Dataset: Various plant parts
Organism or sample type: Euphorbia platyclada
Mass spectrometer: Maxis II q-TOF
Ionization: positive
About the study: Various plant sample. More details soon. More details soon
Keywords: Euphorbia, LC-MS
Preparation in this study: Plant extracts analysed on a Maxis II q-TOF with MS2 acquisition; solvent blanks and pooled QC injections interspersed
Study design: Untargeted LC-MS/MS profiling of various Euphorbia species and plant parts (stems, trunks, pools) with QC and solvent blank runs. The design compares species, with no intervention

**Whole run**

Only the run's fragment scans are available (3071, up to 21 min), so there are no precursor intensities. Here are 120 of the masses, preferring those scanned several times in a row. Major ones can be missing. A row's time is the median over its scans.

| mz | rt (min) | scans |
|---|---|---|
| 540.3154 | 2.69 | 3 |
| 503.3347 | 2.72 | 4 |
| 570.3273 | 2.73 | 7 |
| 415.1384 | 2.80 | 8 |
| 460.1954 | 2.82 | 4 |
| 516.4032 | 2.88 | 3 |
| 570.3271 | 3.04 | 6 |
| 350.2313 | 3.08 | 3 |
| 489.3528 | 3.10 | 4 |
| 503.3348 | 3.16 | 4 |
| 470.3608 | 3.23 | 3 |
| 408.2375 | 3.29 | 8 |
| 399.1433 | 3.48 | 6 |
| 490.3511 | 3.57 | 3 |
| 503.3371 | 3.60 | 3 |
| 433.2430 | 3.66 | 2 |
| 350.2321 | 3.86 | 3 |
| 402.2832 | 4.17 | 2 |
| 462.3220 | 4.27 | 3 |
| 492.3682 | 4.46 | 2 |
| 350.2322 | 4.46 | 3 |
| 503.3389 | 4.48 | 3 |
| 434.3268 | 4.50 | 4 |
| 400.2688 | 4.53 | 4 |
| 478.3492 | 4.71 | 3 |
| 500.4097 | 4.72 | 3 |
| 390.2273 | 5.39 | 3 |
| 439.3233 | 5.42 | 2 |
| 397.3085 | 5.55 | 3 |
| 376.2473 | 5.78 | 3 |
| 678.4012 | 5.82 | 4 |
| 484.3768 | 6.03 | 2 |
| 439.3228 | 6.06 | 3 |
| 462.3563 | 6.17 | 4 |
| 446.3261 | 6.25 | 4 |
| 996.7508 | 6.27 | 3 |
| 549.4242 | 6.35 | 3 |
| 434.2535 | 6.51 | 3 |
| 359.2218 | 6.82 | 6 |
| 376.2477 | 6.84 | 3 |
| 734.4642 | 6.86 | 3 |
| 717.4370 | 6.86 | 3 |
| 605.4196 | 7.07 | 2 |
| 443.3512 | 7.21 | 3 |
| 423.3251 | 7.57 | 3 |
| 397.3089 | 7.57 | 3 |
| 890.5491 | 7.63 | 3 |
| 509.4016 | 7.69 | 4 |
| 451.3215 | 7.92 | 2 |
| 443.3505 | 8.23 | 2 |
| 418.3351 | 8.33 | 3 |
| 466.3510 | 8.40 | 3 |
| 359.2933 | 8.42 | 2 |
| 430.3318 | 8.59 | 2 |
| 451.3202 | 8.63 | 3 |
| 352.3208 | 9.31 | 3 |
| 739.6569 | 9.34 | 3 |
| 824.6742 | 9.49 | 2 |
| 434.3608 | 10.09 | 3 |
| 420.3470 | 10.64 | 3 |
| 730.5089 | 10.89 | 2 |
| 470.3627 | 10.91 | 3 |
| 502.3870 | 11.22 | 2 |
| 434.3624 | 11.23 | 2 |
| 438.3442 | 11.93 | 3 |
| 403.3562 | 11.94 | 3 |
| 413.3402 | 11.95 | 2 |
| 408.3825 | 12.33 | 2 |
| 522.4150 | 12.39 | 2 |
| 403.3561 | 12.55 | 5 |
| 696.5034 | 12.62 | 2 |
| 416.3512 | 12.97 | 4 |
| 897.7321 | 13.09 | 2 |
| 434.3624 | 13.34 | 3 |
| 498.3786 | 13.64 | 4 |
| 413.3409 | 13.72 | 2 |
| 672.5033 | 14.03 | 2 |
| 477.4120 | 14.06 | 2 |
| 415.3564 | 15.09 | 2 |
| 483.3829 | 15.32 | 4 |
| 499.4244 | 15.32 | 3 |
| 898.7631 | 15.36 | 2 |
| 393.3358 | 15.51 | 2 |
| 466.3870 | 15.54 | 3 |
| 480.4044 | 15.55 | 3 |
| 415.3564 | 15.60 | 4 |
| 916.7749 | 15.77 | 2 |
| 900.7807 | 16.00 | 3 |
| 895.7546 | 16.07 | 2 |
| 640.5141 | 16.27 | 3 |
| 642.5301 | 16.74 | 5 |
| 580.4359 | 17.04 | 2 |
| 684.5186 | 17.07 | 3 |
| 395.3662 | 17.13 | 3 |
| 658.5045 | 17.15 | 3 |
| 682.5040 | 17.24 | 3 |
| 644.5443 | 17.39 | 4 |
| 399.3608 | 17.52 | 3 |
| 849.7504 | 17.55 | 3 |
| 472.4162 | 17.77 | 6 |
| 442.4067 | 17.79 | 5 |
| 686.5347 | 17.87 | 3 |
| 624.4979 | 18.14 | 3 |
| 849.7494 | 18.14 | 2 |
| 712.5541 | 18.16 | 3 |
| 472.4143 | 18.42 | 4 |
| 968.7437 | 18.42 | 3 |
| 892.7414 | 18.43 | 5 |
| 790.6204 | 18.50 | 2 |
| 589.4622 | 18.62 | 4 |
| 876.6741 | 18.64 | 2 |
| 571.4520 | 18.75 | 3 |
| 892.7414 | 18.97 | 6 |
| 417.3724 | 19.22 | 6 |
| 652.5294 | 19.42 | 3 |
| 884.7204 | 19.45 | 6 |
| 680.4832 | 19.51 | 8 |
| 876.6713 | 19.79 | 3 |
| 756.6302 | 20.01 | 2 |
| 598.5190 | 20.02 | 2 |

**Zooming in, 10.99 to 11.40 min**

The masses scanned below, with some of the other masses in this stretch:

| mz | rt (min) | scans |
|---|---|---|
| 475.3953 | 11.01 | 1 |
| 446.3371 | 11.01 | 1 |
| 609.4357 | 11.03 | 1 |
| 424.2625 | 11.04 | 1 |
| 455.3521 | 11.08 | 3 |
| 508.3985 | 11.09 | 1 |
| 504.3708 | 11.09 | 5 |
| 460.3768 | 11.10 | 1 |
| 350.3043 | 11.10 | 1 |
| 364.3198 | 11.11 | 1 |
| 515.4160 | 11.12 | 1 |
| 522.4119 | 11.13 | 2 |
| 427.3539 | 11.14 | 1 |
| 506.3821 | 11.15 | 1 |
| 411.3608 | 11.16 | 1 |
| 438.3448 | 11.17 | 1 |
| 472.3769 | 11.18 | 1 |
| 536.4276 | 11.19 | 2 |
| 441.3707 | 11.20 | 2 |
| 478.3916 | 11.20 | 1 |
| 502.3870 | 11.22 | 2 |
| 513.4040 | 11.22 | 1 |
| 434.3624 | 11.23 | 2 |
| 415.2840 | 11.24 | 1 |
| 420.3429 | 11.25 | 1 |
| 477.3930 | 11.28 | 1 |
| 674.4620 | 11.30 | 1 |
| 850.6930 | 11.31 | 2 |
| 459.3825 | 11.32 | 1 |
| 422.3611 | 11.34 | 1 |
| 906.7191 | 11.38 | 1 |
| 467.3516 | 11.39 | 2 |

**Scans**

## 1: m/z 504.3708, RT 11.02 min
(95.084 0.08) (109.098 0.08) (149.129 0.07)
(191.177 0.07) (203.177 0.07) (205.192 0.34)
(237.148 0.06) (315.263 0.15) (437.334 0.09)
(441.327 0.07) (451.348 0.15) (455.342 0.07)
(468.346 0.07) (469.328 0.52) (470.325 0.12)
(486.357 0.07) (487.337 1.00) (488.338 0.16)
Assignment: Ion formula probably C30H50NO5+. Confidence 0.63.
Peak formulas, by exact mass:
- 487.337 C30H47O5+ (loss of NH3)
- 486.357 C30H48NO4+ (loss of H2O)
- 470.325 C29H44NO4+
- 469.328 C30H45O4+ (loss of H2O + NH3)
- 468.346 C30H46NO3+ (loss of 2 H2O)
- 237.148 C14H21O3+
- 95.084 C7H11+

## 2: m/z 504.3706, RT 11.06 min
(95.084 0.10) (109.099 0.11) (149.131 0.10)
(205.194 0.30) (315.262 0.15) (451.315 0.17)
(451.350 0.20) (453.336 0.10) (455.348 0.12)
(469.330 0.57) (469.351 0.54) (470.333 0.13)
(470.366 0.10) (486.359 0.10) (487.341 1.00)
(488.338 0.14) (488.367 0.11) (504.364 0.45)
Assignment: Ion formula probably C30H50NO5+. Confidence 0.85.
Peak formulas, by exact mass:
- 504.364 C30H50NO5+ precursor
- 488.338 C29H46NO5+ (loss of CH4)
- 487.341 C30H47O5+ (loss of NH3)
- 486.359 C30H48NO4+ (loss of H2O)
- 469.330 C30H45O4+ (loss of H2O + NH3)
- 451.315 C30H43O3+ (loss of 2 H2O + NH3)
- 109.099 C8H13+
- 95.084 C7H11+

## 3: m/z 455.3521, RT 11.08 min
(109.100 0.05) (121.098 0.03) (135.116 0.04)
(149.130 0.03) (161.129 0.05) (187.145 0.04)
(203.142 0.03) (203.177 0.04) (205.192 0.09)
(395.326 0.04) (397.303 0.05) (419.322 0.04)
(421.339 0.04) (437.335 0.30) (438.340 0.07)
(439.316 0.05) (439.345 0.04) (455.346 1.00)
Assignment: The ion is C30H47O3+. A better scan would help confirm this.

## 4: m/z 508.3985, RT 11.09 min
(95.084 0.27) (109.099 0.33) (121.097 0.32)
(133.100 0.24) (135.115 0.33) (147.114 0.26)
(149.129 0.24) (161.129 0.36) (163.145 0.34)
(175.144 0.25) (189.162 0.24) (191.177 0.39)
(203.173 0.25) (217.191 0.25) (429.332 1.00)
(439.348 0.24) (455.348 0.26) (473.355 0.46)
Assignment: The ion is C30H54NO5+. A better scan would help confirm this.

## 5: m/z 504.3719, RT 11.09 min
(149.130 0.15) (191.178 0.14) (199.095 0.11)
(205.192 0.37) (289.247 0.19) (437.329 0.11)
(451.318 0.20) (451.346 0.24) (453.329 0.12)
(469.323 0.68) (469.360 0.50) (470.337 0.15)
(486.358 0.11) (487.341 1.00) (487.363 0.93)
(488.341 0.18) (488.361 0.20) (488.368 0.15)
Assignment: Ion formula probably C30H50NO5+. Confidence 0.66.
Peak formulas, by exact mass:
- 488.341 C29H46NO5+ (loss of CH4)
- 487.341 C30H47O5+ (loss of NH3)
- 486.358 C30H48NO4+ (loss of H2O)
- 451.346 C27H47O5+ (loss of C3H3N)
- 451.318 C30H43O3+ (loss of 2 H2O + NH3)
- 199.095 C10H15O4+

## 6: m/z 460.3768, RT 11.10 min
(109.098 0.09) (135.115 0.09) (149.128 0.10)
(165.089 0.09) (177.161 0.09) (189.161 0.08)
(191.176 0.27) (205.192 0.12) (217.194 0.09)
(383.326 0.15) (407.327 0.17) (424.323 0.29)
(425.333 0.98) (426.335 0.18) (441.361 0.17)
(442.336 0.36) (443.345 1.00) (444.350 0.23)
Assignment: The ion is C29H50NO3+. A better scan would help confirm this.

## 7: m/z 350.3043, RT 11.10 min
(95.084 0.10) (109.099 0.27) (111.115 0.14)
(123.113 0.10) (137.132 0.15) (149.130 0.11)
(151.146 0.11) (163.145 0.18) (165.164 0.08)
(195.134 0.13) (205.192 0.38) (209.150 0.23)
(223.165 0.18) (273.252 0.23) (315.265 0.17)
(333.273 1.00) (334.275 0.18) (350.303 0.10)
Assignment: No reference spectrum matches. Formula: undetermined. Precursor loses H2O + NH3 to 315.265. Fragments with one fitting formula: 165.164 C12H21+.

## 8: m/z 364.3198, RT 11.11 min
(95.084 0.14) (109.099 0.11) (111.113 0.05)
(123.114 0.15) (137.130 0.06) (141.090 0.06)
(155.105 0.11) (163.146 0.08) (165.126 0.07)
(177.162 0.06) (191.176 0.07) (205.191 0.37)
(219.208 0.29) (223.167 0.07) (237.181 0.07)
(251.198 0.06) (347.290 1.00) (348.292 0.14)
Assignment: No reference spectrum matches. Candidate ion formulas, none certain: C18H42N3O4+, score 0.13; C21H43NNaO2+, score 0.10. Precursor loses NH3 to 347.290.

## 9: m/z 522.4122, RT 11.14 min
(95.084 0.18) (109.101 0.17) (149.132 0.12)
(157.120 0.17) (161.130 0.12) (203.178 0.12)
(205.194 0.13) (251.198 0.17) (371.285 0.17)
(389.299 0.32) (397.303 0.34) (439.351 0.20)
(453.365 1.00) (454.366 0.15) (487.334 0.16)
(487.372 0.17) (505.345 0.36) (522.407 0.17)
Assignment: Ion formula probably C31H56NO5+. This ion alone may not settle the call. Some main peaks are unassigned, so the spectrum may be mixed.

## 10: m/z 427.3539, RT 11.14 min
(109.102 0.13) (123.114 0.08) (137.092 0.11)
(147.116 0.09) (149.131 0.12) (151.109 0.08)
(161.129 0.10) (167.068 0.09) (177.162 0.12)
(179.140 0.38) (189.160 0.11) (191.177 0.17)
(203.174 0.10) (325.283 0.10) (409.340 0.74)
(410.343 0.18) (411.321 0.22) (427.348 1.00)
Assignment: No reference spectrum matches. Candidate ion formulas, none certain: C24H47N2O4+, score 0.89; C27H48NaO2+, score 0.10. If right, neutral C24H46N2O4, [M+H]+. Under C24H47N2O4+: assigned ions: 411.321 C23H43N2O4+, 409.340 C24H45N2O3+, 325.283 C19H37N2O2+, 179.140 C7H19N2O3+, 167.068 C9H11O3+, 151.109 C5H15N2O3+, 147.116 C11H15+, 137.092 C4H13N2O3+, 109.102 C8H13+. Precursor loses H2O to 409.340.

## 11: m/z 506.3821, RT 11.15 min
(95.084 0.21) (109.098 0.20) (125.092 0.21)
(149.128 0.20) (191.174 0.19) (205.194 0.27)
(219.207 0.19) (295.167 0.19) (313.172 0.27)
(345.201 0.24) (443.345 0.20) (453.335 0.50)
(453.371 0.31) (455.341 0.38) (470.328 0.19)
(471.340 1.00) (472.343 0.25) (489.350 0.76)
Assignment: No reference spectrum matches. Formula: undetermined.

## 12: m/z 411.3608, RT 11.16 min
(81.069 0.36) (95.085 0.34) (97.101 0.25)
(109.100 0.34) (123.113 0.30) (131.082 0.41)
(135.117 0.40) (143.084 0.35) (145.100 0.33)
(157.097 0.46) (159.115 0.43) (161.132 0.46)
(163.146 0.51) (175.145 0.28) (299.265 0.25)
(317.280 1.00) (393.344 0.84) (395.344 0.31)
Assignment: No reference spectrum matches. Candidate ion formulas, none certain: C24H47N2O3+, score 0.18. Fragments with one fitting formula: 97.101 C7H13+.

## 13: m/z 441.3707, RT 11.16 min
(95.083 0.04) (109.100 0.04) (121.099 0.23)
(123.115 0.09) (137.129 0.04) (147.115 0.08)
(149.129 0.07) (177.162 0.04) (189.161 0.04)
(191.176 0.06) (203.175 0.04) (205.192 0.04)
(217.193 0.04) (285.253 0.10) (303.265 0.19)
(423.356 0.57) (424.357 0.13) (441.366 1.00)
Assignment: The ion is C30H49O2+. A better scan would help confirm this. Confidence 0.97.
Peak formulas, by exact mass:
- 423.356 C30H47O+ (loss of H2O)
- 303.265 C21H35O+ (loss of C9H14O)
- 123.115 C9H15+
- 109.100 C8H13+

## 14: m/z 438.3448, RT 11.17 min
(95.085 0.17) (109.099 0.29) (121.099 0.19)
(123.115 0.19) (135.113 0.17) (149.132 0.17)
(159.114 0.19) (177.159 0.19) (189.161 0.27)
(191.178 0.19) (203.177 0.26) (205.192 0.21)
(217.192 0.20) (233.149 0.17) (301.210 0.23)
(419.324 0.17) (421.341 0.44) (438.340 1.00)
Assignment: The ion is C30H45O2+. The selected precursor is its M+1 isotope peak.

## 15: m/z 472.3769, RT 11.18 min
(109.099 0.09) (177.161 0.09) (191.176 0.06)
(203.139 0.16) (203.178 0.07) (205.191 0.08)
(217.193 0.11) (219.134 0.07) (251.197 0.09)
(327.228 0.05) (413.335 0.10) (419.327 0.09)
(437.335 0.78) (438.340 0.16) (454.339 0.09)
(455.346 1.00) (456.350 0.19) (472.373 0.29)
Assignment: Likely formula C30H46O3 ([M+NH4]+, ion C30H50NO3+).

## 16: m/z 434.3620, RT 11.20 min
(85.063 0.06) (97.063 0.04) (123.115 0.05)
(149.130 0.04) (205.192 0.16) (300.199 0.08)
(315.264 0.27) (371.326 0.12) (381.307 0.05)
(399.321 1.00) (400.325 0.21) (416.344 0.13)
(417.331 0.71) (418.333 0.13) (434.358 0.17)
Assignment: Likely formula C27H44O3 ([M+NH4]+, ion C27H48NO3+). Confidence 0.96.
Peak formulas, by exact mass:
- 434.358 C27H48NO3+ precursor
- 417.331 C27H45O3+ (loss of NH3)
- 399.321 C27H43O2+ (loss of H2O + NH3)
- 371.326 C26H43O+ (loss of CH5NO2)
- 123.115 C9H15+
- 97.063 C6H9O+
- 85.063 C5H9O+

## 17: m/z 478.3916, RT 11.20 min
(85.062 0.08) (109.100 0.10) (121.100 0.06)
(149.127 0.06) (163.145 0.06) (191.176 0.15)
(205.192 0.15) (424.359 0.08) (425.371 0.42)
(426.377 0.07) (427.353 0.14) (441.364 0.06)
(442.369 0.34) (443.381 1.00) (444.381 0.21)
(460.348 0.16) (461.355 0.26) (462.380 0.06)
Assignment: The ion is C29H52NO4+. A better scan would help confirm this. Some main peaks are unassigned, so the spectrum may be mixed.

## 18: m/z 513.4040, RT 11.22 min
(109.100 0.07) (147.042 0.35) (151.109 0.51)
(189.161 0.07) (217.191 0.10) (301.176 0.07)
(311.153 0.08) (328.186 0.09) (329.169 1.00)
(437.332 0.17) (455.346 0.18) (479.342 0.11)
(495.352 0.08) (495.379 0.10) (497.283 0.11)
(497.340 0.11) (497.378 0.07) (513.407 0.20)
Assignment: The ion is C32H53N2O3+. This ion alone may not settle the call.

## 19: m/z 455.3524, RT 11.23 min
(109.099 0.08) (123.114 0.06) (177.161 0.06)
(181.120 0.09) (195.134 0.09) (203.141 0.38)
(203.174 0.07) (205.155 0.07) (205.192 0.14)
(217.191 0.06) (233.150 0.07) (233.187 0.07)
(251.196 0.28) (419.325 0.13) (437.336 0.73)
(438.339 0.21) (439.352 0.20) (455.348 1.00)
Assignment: Ion formula probably C30H47O3+. Confidence 0.85.
Peak formulas, by exact mass:
- 455.348 C30H47O3+ precursor
- 437.336 C30H45O2+ (loss of H2O)
- 233.187 C16H25O+
- 233.150 C15H21O2+
- 203.141 C14H19O+
- 181.120 C11H17O2+

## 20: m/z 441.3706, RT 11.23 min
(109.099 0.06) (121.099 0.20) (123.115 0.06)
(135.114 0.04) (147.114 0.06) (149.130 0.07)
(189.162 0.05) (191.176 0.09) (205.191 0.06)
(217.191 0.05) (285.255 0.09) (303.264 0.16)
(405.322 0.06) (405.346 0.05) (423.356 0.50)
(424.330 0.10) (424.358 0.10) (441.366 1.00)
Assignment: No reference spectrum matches. Candidate ion formulas, none certain: C25H49N2O4+, score 0.58; C28H50NaO2+, score 0.09. If right, neutral C25H48N2O4, [M+H]+. Under C25H49N2O4+: fragments: 423.356 C25H47N2O3+, 405.346 C25H45N2O2+, 303.264 C16H35N2O3+, 285.255 C16H33N2O2+, 135.114 C5H15N2O2+, 123.115 C9H15+, 109.099 C8H13+. Precursor loses H2O to 423.356, 2 H2O to 405.346.

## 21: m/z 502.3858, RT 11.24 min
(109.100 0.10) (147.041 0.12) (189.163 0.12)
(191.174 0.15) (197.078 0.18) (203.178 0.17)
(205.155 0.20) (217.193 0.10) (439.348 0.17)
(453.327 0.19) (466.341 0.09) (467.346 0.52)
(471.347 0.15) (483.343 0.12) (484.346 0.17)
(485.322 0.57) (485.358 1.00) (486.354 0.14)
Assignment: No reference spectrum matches. Formula: undetermined. Precursor loses NH3 to 485.358, H2O + NH3 to 467.346.

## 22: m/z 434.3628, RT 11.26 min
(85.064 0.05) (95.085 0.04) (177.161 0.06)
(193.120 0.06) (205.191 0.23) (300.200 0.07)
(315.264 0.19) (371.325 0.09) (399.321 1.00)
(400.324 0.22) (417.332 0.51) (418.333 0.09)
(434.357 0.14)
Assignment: Likely formula C27H44O3 ([M+NH4]+, ion C27H48NO3+). Confidence 0.97.
Peak formulas, by exact mass:
- 434.357 C27H48NO3+ precursor
- 417.332 C27H45O3+ (loss of NH3)
- 399.321 C27H43O2+ (loss of H2O + NH3)
- 315.264 C22H35O+ (loss of C5H13NO2)
- 95.085 C7H11+
- 85.064 C5H9O+

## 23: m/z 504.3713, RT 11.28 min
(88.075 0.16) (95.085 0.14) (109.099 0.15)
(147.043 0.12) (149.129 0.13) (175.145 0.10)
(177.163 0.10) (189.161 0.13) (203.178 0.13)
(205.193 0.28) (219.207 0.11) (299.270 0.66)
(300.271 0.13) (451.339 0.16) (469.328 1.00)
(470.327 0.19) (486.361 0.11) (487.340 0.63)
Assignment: Ion formula probably C30H50NO5+. A better scan would help confirm this. Confidence 0.82.
Peak formulas, by exact mass:
- 487.340 C30H47O5+ (loss of NH3)
- 486.361 C30H48NO4+ (loss of H2O)
- 470.327 C29H44NO4+
- 469.328 C30H45O4+ (loss of H2O + NH3)
- 451.339 C27H47O5+ (loss of C3H3N)
- 299.270 C22H35+
- 147.043 C9H7O2+
- 95.085 C7H11+
- 88.075 C4H10NO+

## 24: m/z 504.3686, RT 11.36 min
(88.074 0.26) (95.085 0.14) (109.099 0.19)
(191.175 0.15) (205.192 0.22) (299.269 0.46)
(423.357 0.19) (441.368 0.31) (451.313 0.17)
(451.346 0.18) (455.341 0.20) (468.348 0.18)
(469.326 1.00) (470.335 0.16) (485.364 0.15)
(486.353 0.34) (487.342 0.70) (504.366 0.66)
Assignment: Ion formula probably C30H50NO5+. Confidence 0.85.
Peak formulas, by exact mass:
- 504.366 C30H50NO5+ precursor
- 487.342 C30H47O5+ (loss of NH3)
- 486.353 C30H48NO4+ (loss of H2O)
- 469.326 C30H45O4+ (loss of H2O + NH3)
- 468.348 C30H46NO3+ (loss of 2 H2O)
- 451.346 C27H47O5+ (loss of C3H3N)
- 109.099 C8H13+
- 95.085 C7H11+
- 88.074 C4H10NO+

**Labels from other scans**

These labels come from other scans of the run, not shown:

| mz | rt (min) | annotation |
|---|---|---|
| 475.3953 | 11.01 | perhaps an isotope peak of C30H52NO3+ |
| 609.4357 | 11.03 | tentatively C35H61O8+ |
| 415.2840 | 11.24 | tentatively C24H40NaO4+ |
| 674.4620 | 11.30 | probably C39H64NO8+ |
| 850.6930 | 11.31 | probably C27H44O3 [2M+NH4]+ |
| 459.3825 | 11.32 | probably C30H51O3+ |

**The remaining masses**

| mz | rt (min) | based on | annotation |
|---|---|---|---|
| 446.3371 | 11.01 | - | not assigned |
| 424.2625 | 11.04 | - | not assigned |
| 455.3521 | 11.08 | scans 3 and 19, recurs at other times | probably C30H47O3+ (perhaps background, or a peak's tail) |
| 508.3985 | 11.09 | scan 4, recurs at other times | probably C30H54NO5+ (perhaps background, or a peak's tail) |
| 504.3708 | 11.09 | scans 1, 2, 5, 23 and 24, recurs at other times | tentatively C30H50NO5+ (perhaps background, or a peak's tail) |
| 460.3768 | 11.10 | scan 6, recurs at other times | probably C29H50NO3+ (perhaps background, or a peak's tail) |
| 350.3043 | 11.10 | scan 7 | not assigned |
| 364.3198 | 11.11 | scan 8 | not assigned |
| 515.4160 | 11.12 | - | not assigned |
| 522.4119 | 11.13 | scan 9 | tentatively C31H56NO5+ (the spectrum may be mixed) |
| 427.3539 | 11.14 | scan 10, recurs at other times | not assigned (perhaps background, or a peak's tail) |
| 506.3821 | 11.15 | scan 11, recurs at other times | not assigned (perhaps background, or a peak's tail) |
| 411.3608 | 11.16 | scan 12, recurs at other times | not assigned (perhaps background, or a peak's tail) |
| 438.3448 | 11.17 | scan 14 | perhaps an isotope peak of C30H45O2+ |
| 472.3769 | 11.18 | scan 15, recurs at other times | probably C30H46O3 [M+NH4]+ (perhaps background, or a peak's tail) |
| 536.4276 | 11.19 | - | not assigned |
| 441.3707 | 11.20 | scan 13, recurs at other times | probably C30H49O2+ (perhaps background, or a peak's tail) |
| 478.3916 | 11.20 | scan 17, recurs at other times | probably C29H52NO4+ (the spectrum may be mixed) (perhaps background, or a peak's tail) |
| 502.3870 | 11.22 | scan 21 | not assigned |
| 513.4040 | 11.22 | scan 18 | probably C32H53N2O3+ |
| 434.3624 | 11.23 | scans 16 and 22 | probably C27H44O3 [M+NH4]+ |
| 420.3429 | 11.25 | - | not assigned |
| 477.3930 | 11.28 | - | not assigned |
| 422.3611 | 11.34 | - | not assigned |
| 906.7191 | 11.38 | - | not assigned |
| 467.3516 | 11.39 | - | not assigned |